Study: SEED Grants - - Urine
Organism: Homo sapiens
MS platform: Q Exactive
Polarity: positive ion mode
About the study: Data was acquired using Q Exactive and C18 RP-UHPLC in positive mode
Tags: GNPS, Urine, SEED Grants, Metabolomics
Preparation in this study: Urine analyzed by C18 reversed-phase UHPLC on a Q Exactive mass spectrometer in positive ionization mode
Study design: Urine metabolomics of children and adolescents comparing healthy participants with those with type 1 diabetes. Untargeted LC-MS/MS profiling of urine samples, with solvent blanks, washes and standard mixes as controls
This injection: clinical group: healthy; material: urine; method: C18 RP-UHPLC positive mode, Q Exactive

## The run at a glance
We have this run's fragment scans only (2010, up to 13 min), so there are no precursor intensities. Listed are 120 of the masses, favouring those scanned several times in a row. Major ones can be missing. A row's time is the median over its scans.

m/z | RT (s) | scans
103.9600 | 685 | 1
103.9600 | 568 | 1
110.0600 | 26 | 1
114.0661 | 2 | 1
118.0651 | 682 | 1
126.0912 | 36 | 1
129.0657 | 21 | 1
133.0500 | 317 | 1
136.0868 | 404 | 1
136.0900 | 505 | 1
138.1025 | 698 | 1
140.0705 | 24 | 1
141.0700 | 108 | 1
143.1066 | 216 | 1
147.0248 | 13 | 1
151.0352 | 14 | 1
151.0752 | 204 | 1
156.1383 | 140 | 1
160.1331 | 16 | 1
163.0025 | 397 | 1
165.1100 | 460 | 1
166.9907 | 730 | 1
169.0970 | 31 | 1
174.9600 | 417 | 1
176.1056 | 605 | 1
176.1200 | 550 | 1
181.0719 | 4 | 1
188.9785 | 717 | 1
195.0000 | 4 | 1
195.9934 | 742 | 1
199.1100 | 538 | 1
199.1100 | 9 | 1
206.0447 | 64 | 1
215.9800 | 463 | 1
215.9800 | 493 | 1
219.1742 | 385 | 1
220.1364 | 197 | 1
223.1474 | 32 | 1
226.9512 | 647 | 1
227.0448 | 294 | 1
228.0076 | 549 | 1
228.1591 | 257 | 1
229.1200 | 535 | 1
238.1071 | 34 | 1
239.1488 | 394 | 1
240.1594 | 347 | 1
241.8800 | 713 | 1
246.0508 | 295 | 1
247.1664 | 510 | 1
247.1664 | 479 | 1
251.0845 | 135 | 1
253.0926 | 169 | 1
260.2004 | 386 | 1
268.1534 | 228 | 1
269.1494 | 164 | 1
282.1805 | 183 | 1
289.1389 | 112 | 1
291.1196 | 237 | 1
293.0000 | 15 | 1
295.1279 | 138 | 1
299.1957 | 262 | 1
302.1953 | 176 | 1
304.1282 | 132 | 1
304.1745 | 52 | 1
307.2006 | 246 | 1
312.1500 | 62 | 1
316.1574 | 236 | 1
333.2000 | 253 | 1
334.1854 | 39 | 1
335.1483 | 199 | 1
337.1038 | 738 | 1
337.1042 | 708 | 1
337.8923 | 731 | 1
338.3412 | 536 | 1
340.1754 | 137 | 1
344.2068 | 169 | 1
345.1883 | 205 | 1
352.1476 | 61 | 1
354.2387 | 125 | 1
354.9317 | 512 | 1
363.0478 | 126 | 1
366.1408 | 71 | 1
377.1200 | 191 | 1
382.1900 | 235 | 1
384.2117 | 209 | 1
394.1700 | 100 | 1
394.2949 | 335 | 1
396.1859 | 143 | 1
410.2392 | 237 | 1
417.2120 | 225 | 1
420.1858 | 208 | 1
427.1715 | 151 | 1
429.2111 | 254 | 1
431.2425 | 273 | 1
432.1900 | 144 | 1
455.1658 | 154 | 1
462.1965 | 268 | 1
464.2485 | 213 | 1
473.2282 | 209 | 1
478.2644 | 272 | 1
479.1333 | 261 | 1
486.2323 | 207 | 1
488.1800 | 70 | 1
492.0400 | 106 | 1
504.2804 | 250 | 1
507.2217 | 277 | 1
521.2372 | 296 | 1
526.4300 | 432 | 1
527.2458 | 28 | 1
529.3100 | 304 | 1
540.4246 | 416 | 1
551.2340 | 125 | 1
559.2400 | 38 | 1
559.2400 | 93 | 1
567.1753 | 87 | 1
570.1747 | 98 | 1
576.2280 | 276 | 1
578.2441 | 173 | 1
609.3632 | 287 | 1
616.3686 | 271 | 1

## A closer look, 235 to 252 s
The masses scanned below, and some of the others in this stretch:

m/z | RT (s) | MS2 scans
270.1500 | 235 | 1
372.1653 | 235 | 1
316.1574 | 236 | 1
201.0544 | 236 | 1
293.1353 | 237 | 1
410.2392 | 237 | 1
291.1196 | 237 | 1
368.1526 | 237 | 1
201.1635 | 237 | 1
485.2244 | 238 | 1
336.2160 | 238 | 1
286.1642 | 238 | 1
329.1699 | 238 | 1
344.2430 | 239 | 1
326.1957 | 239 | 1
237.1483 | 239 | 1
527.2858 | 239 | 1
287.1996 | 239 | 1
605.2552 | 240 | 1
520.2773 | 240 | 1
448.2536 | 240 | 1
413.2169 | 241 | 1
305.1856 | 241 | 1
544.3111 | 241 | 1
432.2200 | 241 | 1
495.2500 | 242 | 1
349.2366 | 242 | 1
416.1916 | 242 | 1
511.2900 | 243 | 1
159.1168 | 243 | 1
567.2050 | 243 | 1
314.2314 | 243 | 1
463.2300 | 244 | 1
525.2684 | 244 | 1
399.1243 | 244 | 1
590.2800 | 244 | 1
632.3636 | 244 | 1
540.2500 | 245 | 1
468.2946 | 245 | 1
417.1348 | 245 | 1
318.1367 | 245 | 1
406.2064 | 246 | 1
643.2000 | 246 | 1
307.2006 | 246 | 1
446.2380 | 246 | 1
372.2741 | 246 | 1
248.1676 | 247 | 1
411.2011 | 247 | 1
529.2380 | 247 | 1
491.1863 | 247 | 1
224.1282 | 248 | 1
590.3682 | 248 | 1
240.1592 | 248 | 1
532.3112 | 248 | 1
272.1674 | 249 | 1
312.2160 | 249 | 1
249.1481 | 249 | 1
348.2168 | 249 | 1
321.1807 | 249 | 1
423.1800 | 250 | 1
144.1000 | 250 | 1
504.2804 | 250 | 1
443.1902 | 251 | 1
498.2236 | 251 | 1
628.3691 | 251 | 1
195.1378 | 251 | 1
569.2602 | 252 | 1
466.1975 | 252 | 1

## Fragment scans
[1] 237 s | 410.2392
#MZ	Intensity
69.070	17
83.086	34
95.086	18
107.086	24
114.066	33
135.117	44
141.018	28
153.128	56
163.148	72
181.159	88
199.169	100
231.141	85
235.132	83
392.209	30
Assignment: C18H36NO9+; most likely C18H32O9 as [M+NH4]+. No structure assigned. A better scan would help confirm this. (p = 0.81).
Peak formulas, by exact mass: 69.070 C5H9+; 83.086 C6H11+; 95.086 C7H11+; 107.086 C8H11+; 135.117 C10H15+; 141.018 C6H5O4+; 153.128 C10H17O+; 163.148 C12H19+; 181.159 C12H21O+; 199.169 C12H23O2+

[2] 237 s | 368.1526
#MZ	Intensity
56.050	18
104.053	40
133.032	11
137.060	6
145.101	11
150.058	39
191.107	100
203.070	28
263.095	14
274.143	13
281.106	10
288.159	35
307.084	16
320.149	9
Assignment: C18H26NO5S+; most likely C18H25NO5S as [M+H]+. No structure assigned. (p = 0.99). Class: Carboxylic acids and derivatives.
Peak formulas, by exact mass: 56.050 C3H6N+; 104.053 C4H10NS+; 133.032 C5H9O2S+; 137.060 C8H9O2+; 145.101 C11H13+; 150.058 C5H12NO2S+; 191.107 C12H15O2+ (C6H11NO3S lost); 203.070 C12H11O3+ (C6H15NO2S lost); 263.095 C11H19O5S+ (C7H7N lost); 274.143 C16H20NO3+ (C2H6O2S lost); 288.159 C17H22NO3+ (CH4O2S lost); 320.149 C17H22NO5+ (CH4S lost)

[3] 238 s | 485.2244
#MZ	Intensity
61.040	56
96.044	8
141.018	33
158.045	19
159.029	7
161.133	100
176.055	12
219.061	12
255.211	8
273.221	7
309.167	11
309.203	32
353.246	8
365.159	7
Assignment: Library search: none. No confident formula. By mass alone: 161.133 C12H17+.

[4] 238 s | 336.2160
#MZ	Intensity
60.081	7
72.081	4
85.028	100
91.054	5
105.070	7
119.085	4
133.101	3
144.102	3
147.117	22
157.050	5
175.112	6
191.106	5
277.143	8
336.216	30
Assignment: The ion is C19H30NO4+. (p = 1.00). Class: Fatty Acyls.
Peak formulas, by exact mass: 60.081 C3H10N+; 85.028 C4H5O2+; 91.054 C7H7+; 105.070 C8H9+; 119.085 C9H11+; 147.117 C11H15+ (C8H15NO4 lost); 157.050 C7H9O4+ (C12H21N lost); 175.112 C12H15O+ (C7H15NO3 lost); 191.106 C12H15O2+ (C7H15NO2 lost); 277.143 C16H21O4+ (C3H9N lost); 336.216 C19H30NO4+ (precursor)

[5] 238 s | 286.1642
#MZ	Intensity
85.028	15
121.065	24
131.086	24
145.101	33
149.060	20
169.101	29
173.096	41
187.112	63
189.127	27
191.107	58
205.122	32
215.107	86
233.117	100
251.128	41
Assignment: C14H24NO5+; most likely C14H20O5 as [M+NH4]+. No structure assigned. (p = 0.96).
Peak formulas, by exact mass: 85.028 C4H5O2+; 121.065 C8H9O+ (C6H15NO4 lost); 131.086 C10H11+; 145.101 C11H13+; 149.060 C9H9O2+; 169.101 C13H13+; 173.096 C12H13O+; 187.112 C13H15O+; 189.127 C13H17O+; 191.107 C12H15O2+; 205.122 C13H17O2+; 215.107 C14H15O2+; 233.117 C14H17O3+ (2 H2O + NH3 lost); 251.128 C14H19O4+ (H2O + NH3 lost)

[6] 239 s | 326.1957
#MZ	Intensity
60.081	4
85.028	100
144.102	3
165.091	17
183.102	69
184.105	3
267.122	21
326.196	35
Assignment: [M+H]+ of CAR 10:3;O, C17H27NO5 (rule-based lipid annotation).
Peak formulas, by exact mass: 60.081 C3H10N+; 85.028 C4H5O2+; 165.091 C10H13O2+ (C7H15NO3 lost); 183.102 C10H15O3+ (C7H13NO2 lost); 267.122 C14H19O5+ (C3H9N lost); 326.196 C17H28NO5+ (precursor)

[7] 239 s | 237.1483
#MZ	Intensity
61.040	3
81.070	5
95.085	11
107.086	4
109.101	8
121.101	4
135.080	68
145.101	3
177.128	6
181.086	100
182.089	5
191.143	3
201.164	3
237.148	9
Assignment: The ion is C14H21O3+. (p = 1.00).
Peak formulas, by exact mass: 81.070 C6H9+ (C8H12O3 lost); 95.085 C7H11+ (C7H10O3 lost); 109.101 C8H13+ (C6H8O3 lost); 121.101 C9H13+ (C5H8O3 lost); 135.080 C9H11O+ (C5H10O2 lost); 177.128 C12H17O+ (C2H4O2 lost); 181.086 C10H13O3+ (C4H8 lost); 237.148 C14H21O3+ (precursor)

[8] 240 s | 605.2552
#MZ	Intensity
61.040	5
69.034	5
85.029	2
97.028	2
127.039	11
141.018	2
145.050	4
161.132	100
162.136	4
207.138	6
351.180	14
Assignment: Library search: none. Ranked ion formulas (unconfirmed): C26H41N2O14+ 0.24. By mass alone: 161.132 C12H17+, 69.034 C4H5O+.

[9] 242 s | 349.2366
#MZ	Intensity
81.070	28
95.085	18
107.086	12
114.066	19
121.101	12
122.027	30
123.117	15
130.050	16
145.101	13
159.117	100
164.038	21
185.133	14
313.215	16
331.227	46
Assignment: C21H33O4+; most likely C21H32O4 as [M+H]+. No structure assigned. (p = 0.70).
Peak formulas, by exact mass: 81.070 C6H9+; 95.085 C7H11+; 107.086 C8H11+; 121.101 C9H13+; 123.117 C9H15+; 145.101 C11H13+; 159.117 C12H15+ (C9H18O4 lost); 185.133 C14H17+ (C7H16O4 lost); 313.215 C21H29O2+ (2 H2O lost); 331.227 C21H31O3+ (H2O lost)
Chance of each structure: Alfadolone, CC12CC(=O)C3C(CCC4CC(O)CCC43C)C1CCC2C(=O)CO as [M+H]+, p=0.44; Ataprost, O=C(O)CCCC=C1CC2CC(O)C(C=CC(O)C3CCCC3)C2C1 as [M+H]+, p=0.30; CC(=O)C1(O)CCC2C3CCC4CC(O)CCC4(C)C3C(=O)CC21C as [M+H]+, p=0.09; CC12CCC(O)CC1CCC1C2C(O)CC2(C)C1CCC2(O)C(=O)CO as [M+H-H2O]+, p=0.05; something else, p=0.12

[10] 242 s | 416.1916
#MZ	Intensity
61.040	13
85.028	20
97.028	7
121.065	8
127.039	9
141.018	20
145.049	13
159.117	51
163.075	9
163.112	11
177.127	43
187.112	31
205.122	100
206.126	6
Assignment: C19H30NO9+; most likely C19H26O9 as [M+NH4]+. No structure assigned. (p = 0.93).
Peak formulas, by exact mass: 85.028 C4H5O2+; 97.028 C5H5O2+; 121.065 C8H9O+; 127.039 C6H7O3+; 141.018 C6H5O4+; 145.049 C6H9O4+; 159.117 C12H15+; 163.075 C10H11O2+; 163.112 C11H15O+; 177.127 C12H17O+; 187.112 C13H15O+; 205.122 C13H17O2+

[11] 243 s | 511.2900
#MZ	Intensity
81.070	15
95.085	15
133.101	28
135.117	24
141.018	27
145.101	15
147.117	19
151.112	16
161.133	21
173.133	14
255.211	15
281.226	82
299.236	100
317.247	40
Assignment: C27H43O9+; most likely C27H42O9 as [M+H]+. No structure assigned. (p = 0.94).
Peak formulas, by exact mass: 81.070 C6H9+; 95.085 C7H11+; 133.101 C10H13+; 135.117 C10H15+; 141.018 C6H5O4+; 145.101 C11H13+; 147.117 C11H15+; 151.112 C10H15O+; 161.133 C12H17+; 173.133 C13H17+; 255.211 C19H27+; 281.226 C21H29+; 299.236 C21H31O+; 317.247 C21H33O2+ (C6H10O7 lost)

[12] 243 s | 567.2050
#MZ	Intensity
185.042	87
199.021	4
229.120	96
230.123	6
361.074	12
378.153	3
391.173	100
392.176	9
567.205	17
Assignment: C25H36NaO13+; most likely C25H36O13 as [M+Na]+. No structure assigned. (p = 0.99).
Peak formulas, by exact mass: 185.042 C6H10NaO5+; 199.021 C6H8NaO6+; 229.120 C13H18NaO2+; 361.074 C12H18NaO11+; 391.173 C19H28NaO7+ (C6H8O6 lost); 567.205 C25H36NaO13+ (precursor)

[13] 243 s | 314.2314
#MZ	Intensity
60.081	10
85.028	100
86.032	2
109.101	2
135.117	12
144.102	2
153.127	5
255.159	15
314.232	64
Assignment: Lipid CAR 10:1 (C17H32NO4, [M]+), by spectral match.
Peak formulas, by exact mass: 60.081 C3H10N+; 85.028 C4H5O2+; 135.117 C10H15+ (C7H17NO4 lost); 153.127 C10H17O+ (C7H15NO3 lost); 255.159 C14H23O4+ (C3H9N lost); 314.232 C17H32NO4+ (precursor)

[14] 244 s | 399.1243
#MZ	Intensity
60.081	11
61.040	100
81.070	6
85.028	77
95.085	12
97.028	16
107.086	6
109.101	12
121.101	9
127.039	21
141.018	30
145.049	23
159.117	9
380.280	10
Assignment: C13H23N2O12+; most likely C13H22N2O12 as [M+H]+. No structure assigned. (p = 0.78).
Peak formulas, by exact mass: 60.081 C3H10N+; 81.070 C6H9+; 85.028 C4H5O2+; 95.085 C7H11+; 97.028 C5H5O2+; 107.086 C8H11+; 109.101 C8H13+; 121.101 C9H13+; 127.039 C6H7O3+; 141.018 C6H5O4+; 145.049 C6H9O4+; 159.117 C12H15+

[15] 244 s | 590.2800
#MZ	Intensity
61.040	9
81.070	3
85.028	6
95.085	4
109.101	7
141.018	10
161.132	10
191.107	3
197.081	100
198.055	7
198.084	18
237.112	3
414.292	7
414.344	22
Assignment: Tentative composition C27H44NO13+. (p = 0.57).
Peak formulas, by exact mass: 85.028 C4H5O2+; 109.101 C8H13+; 141.018 C6H5O4+; 161.132 C12H17+; 197.081 C10H13O4+; 198.055 C12H8NO2+

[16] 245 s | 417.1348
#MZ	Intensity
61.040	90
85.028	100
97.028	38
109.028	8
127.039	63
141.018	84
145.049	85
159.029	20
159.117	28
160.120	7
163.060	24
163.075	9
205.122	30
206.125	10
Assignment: Tentative composition C13H25N2O13+. Another ion of the same compound would help confirm this. (p = 0.70).
Peak formulas, by exact mass: 85.028 C4H5O2+; 97.028 C5H5O2+; 109.028 C6H5O2+; 127.039 C6H7O3+; 141.018 C6H5O4+; 145.049 C6H9O4+; 159.029 C6H7O5+; 159.117 C12H15+; 163.060 C6H11O5+; 163.075 C10H11O2+

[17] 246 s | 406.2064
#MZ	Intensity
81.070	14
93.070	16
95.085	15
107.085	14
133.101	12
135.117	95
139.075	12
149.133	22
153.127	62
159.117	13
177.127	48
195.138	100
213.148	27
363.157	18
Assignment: C18H32NO9+; most likely C18H28O9 as [M+NH4]+. No structure assigned. (p = 0.98).
Peak formulas, by exact mass: 81.070 C6H9+; 93.070 C7H9+; 95.085 C7H11+; 107.085 C8H11+; 133.101 C10H13+; 135.117 C10H15+; 139.075 C8H11O2+; 149.133 C11H17+; 153.127 C10H17O+; 159.117 C12H15+; 177.127 C12H17O+; 195.138 C12H19O2+; 213.148 C12H21O3+ (C6H11NO6 lost)

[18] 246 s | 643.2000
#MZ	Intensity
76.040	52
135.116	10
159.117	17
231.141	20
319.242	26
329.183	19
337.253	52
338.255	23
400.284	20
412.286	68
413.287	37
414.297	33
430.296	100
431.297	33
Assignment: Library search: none. No confident formula. By mass alone: 159.117 C12H15+, 135.116 C10H15+, 76.040 C2H6NO2+.

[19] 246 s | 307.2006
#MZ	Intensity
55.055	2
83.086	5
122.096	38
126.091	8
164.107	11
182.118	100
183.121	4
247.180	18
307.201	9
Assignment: Tentative composition C17H27N2O3+. (p = 0.51).
Peak formulas, by exact mass: 83.086 C6H11+; 122.096 C8H12N+ (C9H15NO3 lost); 126.091 C7H12NO+ (C10H15NO2 lost); 164.107 C10H14NO+ (C7H13NO2 lost); 182.118 C10H16NO2+ (C7H11NO lost); 247.180 C15H23N2O+ (C2H4O2 lost); 307.201 C17H27N2O3+ (precursor)

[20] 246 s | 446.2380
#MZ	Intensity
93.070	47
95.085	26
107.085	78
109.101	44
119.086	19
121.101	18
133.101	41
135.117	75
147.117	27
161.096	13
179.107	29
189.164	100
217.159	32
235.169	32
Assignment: C21H36NO9+; most likely C21H32O9 as [M+NH4]+. No structure assigned. (p = 0.97).
Peak formulas, by exact mass: 93.070 C7H9+; 95.085 C7H11+; 107.085 C8H11+; 109.101 C8H13+; 119.086 C9H11+; 121.101 C9H13+; 133.101 C10H13+; 135.117 C10H15+; 147.117 C11H15+; 161.096 C11H13O+; 179.107 C11H15O2+; 189.164 C14H21+; 217.159 C15H21O+; 235.169 C15H23O2+

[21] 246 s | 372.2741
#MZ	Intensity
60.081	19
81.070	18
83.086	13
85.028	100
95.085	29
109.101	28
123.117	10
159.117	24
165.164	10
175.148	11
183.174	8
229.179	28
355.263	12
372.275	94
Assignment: CAR 13:1;O, C20H37NO5, [M+H]+; acylcarnitine by its class-specific fragments.
Peak formulas, by exact mass: 60.081 C3H10N+; 81.070 C6H9+; 83.086 C6H11+; 85.028 C4H5O2+; 95.085 C7H11+; 109.101 C8H13+; 123.117 C9H15+; 159.117 C12H15+; 165.164 C12H21+; 175.148 C13H19+; 183.174 C12H23O+ (C8H15NO4 lost); 229.179 C13H25O3+ (C7H13NO2 lost); 372.275 C20H38NO5+ (precursor)

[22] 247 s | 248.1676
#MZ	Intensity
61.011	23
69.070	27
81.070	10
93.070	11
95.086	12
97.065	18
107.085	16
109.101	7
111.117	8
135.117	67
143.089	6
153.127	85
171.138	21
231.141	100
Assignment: The ion is C12H26NO2S+. (p = 0.98).
Peak formulas, by exact mass: 61.011 C2H5S+ (C10H21NO2 lost); 69.070 C5H9+ (C7H17NO2S lost); 81.070 C6H9+; 93.070 C7H9+; 95.086 C7H11+; 97.065 C6H9O+; 107.085 C8H11+; 109.101 C8H13+; 111.117 C8H15+ (C4H11NO2S lost); 135.117 C10H15+; 143.089 C8H15S+ (C4H11NO2 lost); 153.127 C10H17O+; 171.138 C10H19O2+ (C2H7NS lost); 231.141 C12H23O2S+ (NH3 lost)

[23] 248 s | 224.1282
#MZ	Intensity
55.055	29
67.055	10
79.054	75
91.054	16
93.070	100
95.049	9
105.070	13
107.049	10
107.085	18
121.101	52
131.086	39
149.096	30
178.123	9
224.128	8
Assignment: The ion is C12H18NO3+. (p = 1.00). Class: Carboxylic acids and derivatives.
Peak formulas, by exact mass: 55.055 C4H7+ (C8H11NO3 lost); 67.055 C5H7+ (C7H11NO3 lost); 79.054 C6H7+ (C6H11NO3 lost); 91.054 C7H7+ (C5H11NO3 lost); 93.070 C7H9+ (C5H9NO3 lost); 95.049 C6H7O+ (C6H11NO2 lost); 105.070 C8H9+ (C4H9NO3 lost); 107.049 C7H7O+ (C5H11NO2 lost); 107.085 C8H11+ (C4H7NO3 lost); 121.101 C9H13+ (C3H5NO3 lost); 131.086 C10H11+ (C2H7NO3 lost); 149.096 C10H13O+ (C2H5NO2 lost); 178.123 C11H16NO+ (CH2O2 lost); 224.128 C12H18NO3+ (precursor)

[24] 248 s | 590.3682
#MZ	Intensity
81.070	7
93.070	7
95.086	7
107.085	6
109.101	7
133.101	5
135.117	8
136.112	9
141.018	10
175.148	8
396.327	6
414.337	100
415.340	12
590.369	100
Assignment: C33H52NO8+; most likely C33H51NO8 as [M+H]+. No structure assigned. (p = 0.91).
Peak formulas, by exact mass: 81.070 C6H9+; 93.070 C7H9+; 95.086 C7H11+; 107.085 C8H11+; 109.101 C8H13+; 133.101 C10H13+; 135.117 C10H15+; 136.112 C9H14N+; 141.018 C6H5O4+; 175.148 C13H19+; 396.327 C27H42NO+ (C6H10O7 lost); 414.337 C27H44NO2+ (C6H8O6 lost); 590.369 C33H52NO8+ (precursor)

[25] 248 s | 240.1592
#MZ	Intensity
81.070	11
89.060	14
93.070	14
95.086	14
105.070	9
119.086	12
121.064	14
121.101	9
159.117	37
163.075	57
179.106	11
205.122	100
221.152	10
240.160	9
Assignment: The ion is C13H22NO3+. (p = 1.00).
Peak formulas, by exact mass: 81.070 C6H9+ (C7H13NO3 lost); 93.070 C7H9+ (C6H13NO3 lost); 95.086 C7H11+ (C6H11NO3 lost); 105.070 C8H9+ (C5H13NO3 lost); 119.086 C9H11+ (C4H11NO3 lost); 121.064 C8H9O+ (C5H13NO2 lost); 121.101 C9H13+ (C4H9NO3 lost); 159.117 C12H15+; 163.075 C10H11O2+; 179.106 C11H15O2+ (C2H7NO lost); 205.122 C13H17O2+ (H2O + NH3 lost); 240.160 C13H22NO3+ (precursor)

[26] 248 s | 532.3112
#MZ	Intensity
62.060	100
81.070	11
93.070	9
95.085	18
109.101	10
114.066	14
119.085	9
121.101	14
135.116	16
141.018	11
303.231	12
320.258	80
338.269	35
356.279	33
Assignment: The ion is C26H46NO10+. (p = 0.94).
Peak formulas, by exact mass: 62.060 C2H8NO+; 81.070 C6H9+; 93.070 C7H9+; 95.085 C7H11+; 109.101 C8H13+; 119.085 C9H11+; 121.101 C9H13+; 135.116 C10H15+; 141.018 C6H5O4+; 303.231 C20H31O2+; 320.258 C20H34NO2+; 338.269 C20H36NO3+ (C6H10O7 lost); 356.279 C20H38NO4+ (C6H8O6 lost)

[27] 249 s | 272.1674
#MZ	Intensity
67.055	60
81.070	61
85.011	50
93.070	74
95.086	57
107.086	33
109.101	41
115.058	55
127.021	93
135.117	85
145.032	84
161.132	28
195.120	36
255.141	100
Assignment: The ion is C14H26NO2S+. (p = 0.93).
Peak formulas, by exact mass: 67.055 C5H7+; 81.070 C6H9+ (C8H17NO2S lost); 85.011 C4H5S+ (C10H21NO2 lost); 93.070 C7H9+ (C7H17NO2S lost); 95.086 C7H11+ (C7H15NO2S lost); 107.086 C8H11+ (C6H15NO2S lost); 109.101 C8H13+ (C6H13NO2S lost); 115.058 C6H11S+ (C8H15NO2 lost); 127.021 C6H7OS+ (C8H19NO lost); 135.117 C10H15+ (C4H11NO2S lost); 145.032 C6H9O2S+ (C8H17N lost); 161.132 C12H17+; 195.120 C12H19S+ (C2H7NO2 lost); 255.141 C14H23O2S+ (NH3 lost)

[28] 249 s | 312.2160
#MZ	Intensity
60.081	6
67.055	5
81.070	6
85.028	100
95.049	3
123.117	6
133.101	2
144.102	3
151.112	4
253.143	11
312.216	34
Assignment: acylcarnitine; CAR 10:2; C17H29NO4; [M+H]+.
Peak formulas, by exact mass: 60.081 C3H10N+; 67.055 C5H7+; 81.070 C6H9+; 85.028 C4H5O2+; 123.117 C9H15+ (C8H15NO4 lost); 151.112 C10H15O+ (C7H15NO3 lost); 253.143 C14H21O4+ (C3H9N lost); 312.216 C17H30NO4+ (precursor)

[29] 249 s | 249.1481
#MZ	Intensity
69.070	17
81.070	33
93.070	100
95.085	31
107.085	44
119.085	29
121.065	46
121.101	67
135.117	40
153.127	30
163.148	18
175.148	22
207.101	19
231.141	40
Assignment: The ion is C15H21O3+. (p = 1.00).
Peak formulas, by exact mass: 69.070 C5H9+ (C10H12O3 lost); 81.070 C6H9+ (C9H12O3 lost); 93.070 C7H9+ (C8H12O3 lost); 95.085 C7H11+ (C8H10O3 lost); 107.085 C8H11+ (C7H10O3 lost); 119.085 C9H11+ (C6H10O3 lost); 121.065 C8H9O+ (C7H12O2 lost); 121.101 C9H13+ (C6H8O3 lost); 135.117 C10H15+ (C5H6O3 lost); 153.127 C10H17O+ (C5H4O2 lost); 163.148 C12H19+ (C3H2O3 lost); 175.148 C13H19+ (C2H2O3 lost); 207.101 C12H15O3+ (C3H6 lost)

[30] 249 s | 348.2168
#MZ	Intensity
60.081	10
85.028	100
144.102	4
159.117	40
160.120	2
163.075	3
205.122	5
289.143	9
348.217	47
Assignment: The ion is C20H30NO4+. (p = 1.00).
Peak formulas, by exact mass: 60.081 C3H10N+; 85.028 C4H5O2+; 159.117 C12H15+ (C8H15NO4 lost); 205.122 C13H17O2+ (C7H13NO2 lost); 289.143 C17H21O4+ (C3H9N lost); 348.217 C20H30NO4+ (precursor)

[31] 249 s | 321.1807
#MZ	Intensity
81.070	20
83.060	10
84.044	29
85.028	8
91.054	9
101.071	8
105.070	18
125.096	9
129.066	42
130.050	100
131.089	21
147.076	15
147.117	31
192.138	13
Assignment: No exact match. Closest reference: FA 10:3 amide of glutamine ([M+H]+ 295.1652), shifted by +26.0157 (+C2H2). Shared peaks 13, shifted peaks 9. So [M+H]+ of C17H24N2O4. Treat the relationship as a lead only.
Peak formulas, by exact mass: 81.070 C6H9+; 83.060 C4H7N2+; 84.044 C4H6NO+; 91.054 C7H7+; 101.071 C4H9N2O+; 105.070 C8H9+; 129.066 C5H9N2O2+ (C12H16O2 lost); 130.050 C5H8NO3+ (C12H17NO lost); 147.076 C5H11N2O3+ (C12H14O lost); 147.117 C11H15+ (C6H10N2O4 lost); 192.138 C12H18NO+ (C5H7NO3 lost)

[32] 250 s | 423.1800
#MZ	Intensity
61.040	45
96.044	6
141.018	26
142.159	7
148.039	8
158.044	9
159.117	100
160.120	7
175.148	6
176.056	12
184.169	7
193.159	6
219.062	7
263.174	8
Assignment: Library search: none. Ranked ion formulas (unconfirmed): C17H31N2O8S+ 0.18. By mass alone: 159.117 C12H15+, 142.159 C9H20N+.

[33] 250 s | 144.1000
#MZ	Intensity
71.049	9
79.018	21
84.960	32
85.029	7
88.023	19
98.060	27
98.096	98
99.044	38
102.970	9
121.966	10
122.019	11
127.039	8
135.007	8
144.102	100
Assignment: The ion is C7H14NO2+. (p = 0.91).
Peak formulas, by exact mass: 71.049 C4H7O+ (C3H7NO lost); 79.018 C5H3O+; 85.029 C4H5O2+ (C3H9N lost); 98.060 C5H8NO+ (C2H6O lost); 98.096 C6H12N+ (CH2O2 lost); 99.044 C5H7O2+ (C2H7N lost); 144.102 C7H14NO2+ (precursor)

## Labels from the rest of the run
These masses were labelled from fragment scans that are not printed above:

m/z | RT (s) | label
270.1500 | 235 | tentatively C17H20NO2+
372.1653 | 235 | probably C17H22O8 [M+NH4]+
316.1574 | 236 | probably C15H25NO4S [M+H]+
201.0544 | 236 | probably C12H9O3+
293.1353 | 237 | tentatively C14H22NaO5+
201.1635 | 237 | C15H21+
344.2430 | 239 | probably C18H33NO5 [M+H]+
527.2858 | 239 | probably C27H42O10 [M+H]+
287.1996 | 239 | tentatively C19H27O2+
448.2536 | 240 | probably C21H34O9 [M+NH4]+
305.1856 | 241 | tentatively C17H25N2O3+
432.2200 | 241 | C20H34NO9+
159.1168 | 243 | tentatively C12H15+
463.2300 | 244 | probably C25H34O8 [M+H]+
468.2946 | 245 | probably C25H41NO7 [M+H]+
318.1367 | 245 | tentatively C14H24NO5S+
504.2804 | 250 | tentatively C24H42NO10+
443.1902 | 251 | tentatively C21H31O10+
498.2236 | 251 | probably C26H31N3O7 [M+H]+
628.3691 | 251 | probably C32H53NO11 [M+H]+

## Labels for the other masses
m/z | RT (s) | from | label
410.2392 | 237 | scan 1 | probably C18H32O9 [M+NH4]+
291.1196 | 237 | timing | probably [M+Na]+ of the molecule that gives 286.1642 (C14H20O5)
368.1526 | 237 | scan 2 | probably C18H25NO5S [M+H]+
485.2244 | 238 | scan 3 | unknown
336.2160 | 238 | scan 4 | C19H30NO4+
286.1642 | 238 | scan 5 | probably C14H20O5 [M+NH4]+
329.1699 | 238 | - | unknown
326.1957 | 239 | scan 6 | CAR 10:3;O, C17H27NO5 [M+H]+
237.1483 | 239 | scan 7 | C14H21O3+
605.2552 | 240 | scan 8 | unknown
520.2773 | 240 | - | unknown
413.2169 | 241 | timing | probably [M+H-H2O]+ of the molecule that gives 448.2536 (C21H34O9)
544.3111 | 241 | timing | probably [M+NH4]+ of the molecule that gives 527.2858 (C27H42O10)
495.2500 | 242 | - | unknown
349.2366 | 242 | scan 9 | probably C21H32O4 [M+H]+
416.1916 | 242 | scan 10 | probably C19H26O9 [M+NH4]+
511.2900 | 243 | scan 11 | probably C27H42O9 [M+H]+
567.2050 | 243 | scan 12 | probably C25H36O13 [M+Na]+
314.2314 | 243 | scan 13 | putatively CAR 10:1, C17H32NO4 [M]+
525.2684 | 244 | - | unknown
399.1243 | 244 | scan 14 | probably C13H22N2O12 [M+H]+
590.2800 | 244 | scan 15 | tentatively C27H44NO13+
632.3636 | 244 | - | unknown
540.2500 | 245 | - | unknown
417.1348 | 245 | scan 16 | tentatively C13H25N2O13+
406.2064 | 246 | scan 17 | probably C18H28O9 [M+NH4]+
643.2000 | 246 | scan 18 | unknown
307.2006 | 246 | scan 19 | tentatively C17H27N2O3+
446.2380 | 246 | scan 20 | probably C21H32O9 [M+NH4]+
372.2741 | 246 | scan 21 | CAR 13:1;O, C20H37NO5 [M+H]+
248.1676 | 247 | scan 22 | C12H26NO2S+
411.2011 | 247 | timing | probably [M+H-H2O]+ of the molecule that gives 446.2380 (C21H32O9)
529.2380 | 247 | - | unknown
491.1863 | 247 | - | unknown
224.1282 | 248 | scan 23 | C12H18NO3+
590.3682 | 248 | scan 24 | probably C33H51NO8 [M+H]+
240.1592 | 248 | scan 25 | C13H22NO3+
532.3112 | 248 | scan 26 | C26H46NO10+
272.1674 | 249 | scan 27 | C14H26NO2S+
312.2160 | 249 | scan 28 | CAR 10:2, C17H29NO4 [M+H]+
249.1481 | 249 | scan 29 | C15H21O3+
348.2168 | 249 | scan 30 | C20H30NO4+
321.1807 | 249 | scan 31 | probably C17H24N2O4 [M+H]+
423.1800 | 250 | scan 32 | unknown
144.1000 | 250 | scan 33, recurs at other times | C7H14NO2+ (perhaps background, or a peak's tail)
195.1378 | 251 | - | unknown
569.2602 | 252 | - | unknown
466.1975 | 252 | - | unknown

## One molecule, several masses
- At 238 s, 2 masses probably come from one molecule, C14H20O5: 286.1642 [M+NH4]+ and 291.1196 [M+Na]+.
- At 239 s, 2 masses probably come from one molecule, C27H42O10: 527.2858 [M+H]+ and 544.3111 [M+NH4]+.
- At 240 s, 2 masses probably come from one molecule, C21H34O9: 448.2536 [M+NH4]+ and 413.2169 [M+H-H2O]+.
- At 246 s, 2 masses probably come from one molecule, C21H32O9: 446.2380 [M+NH4]+ and 411.2011 [M+H-H2O]+.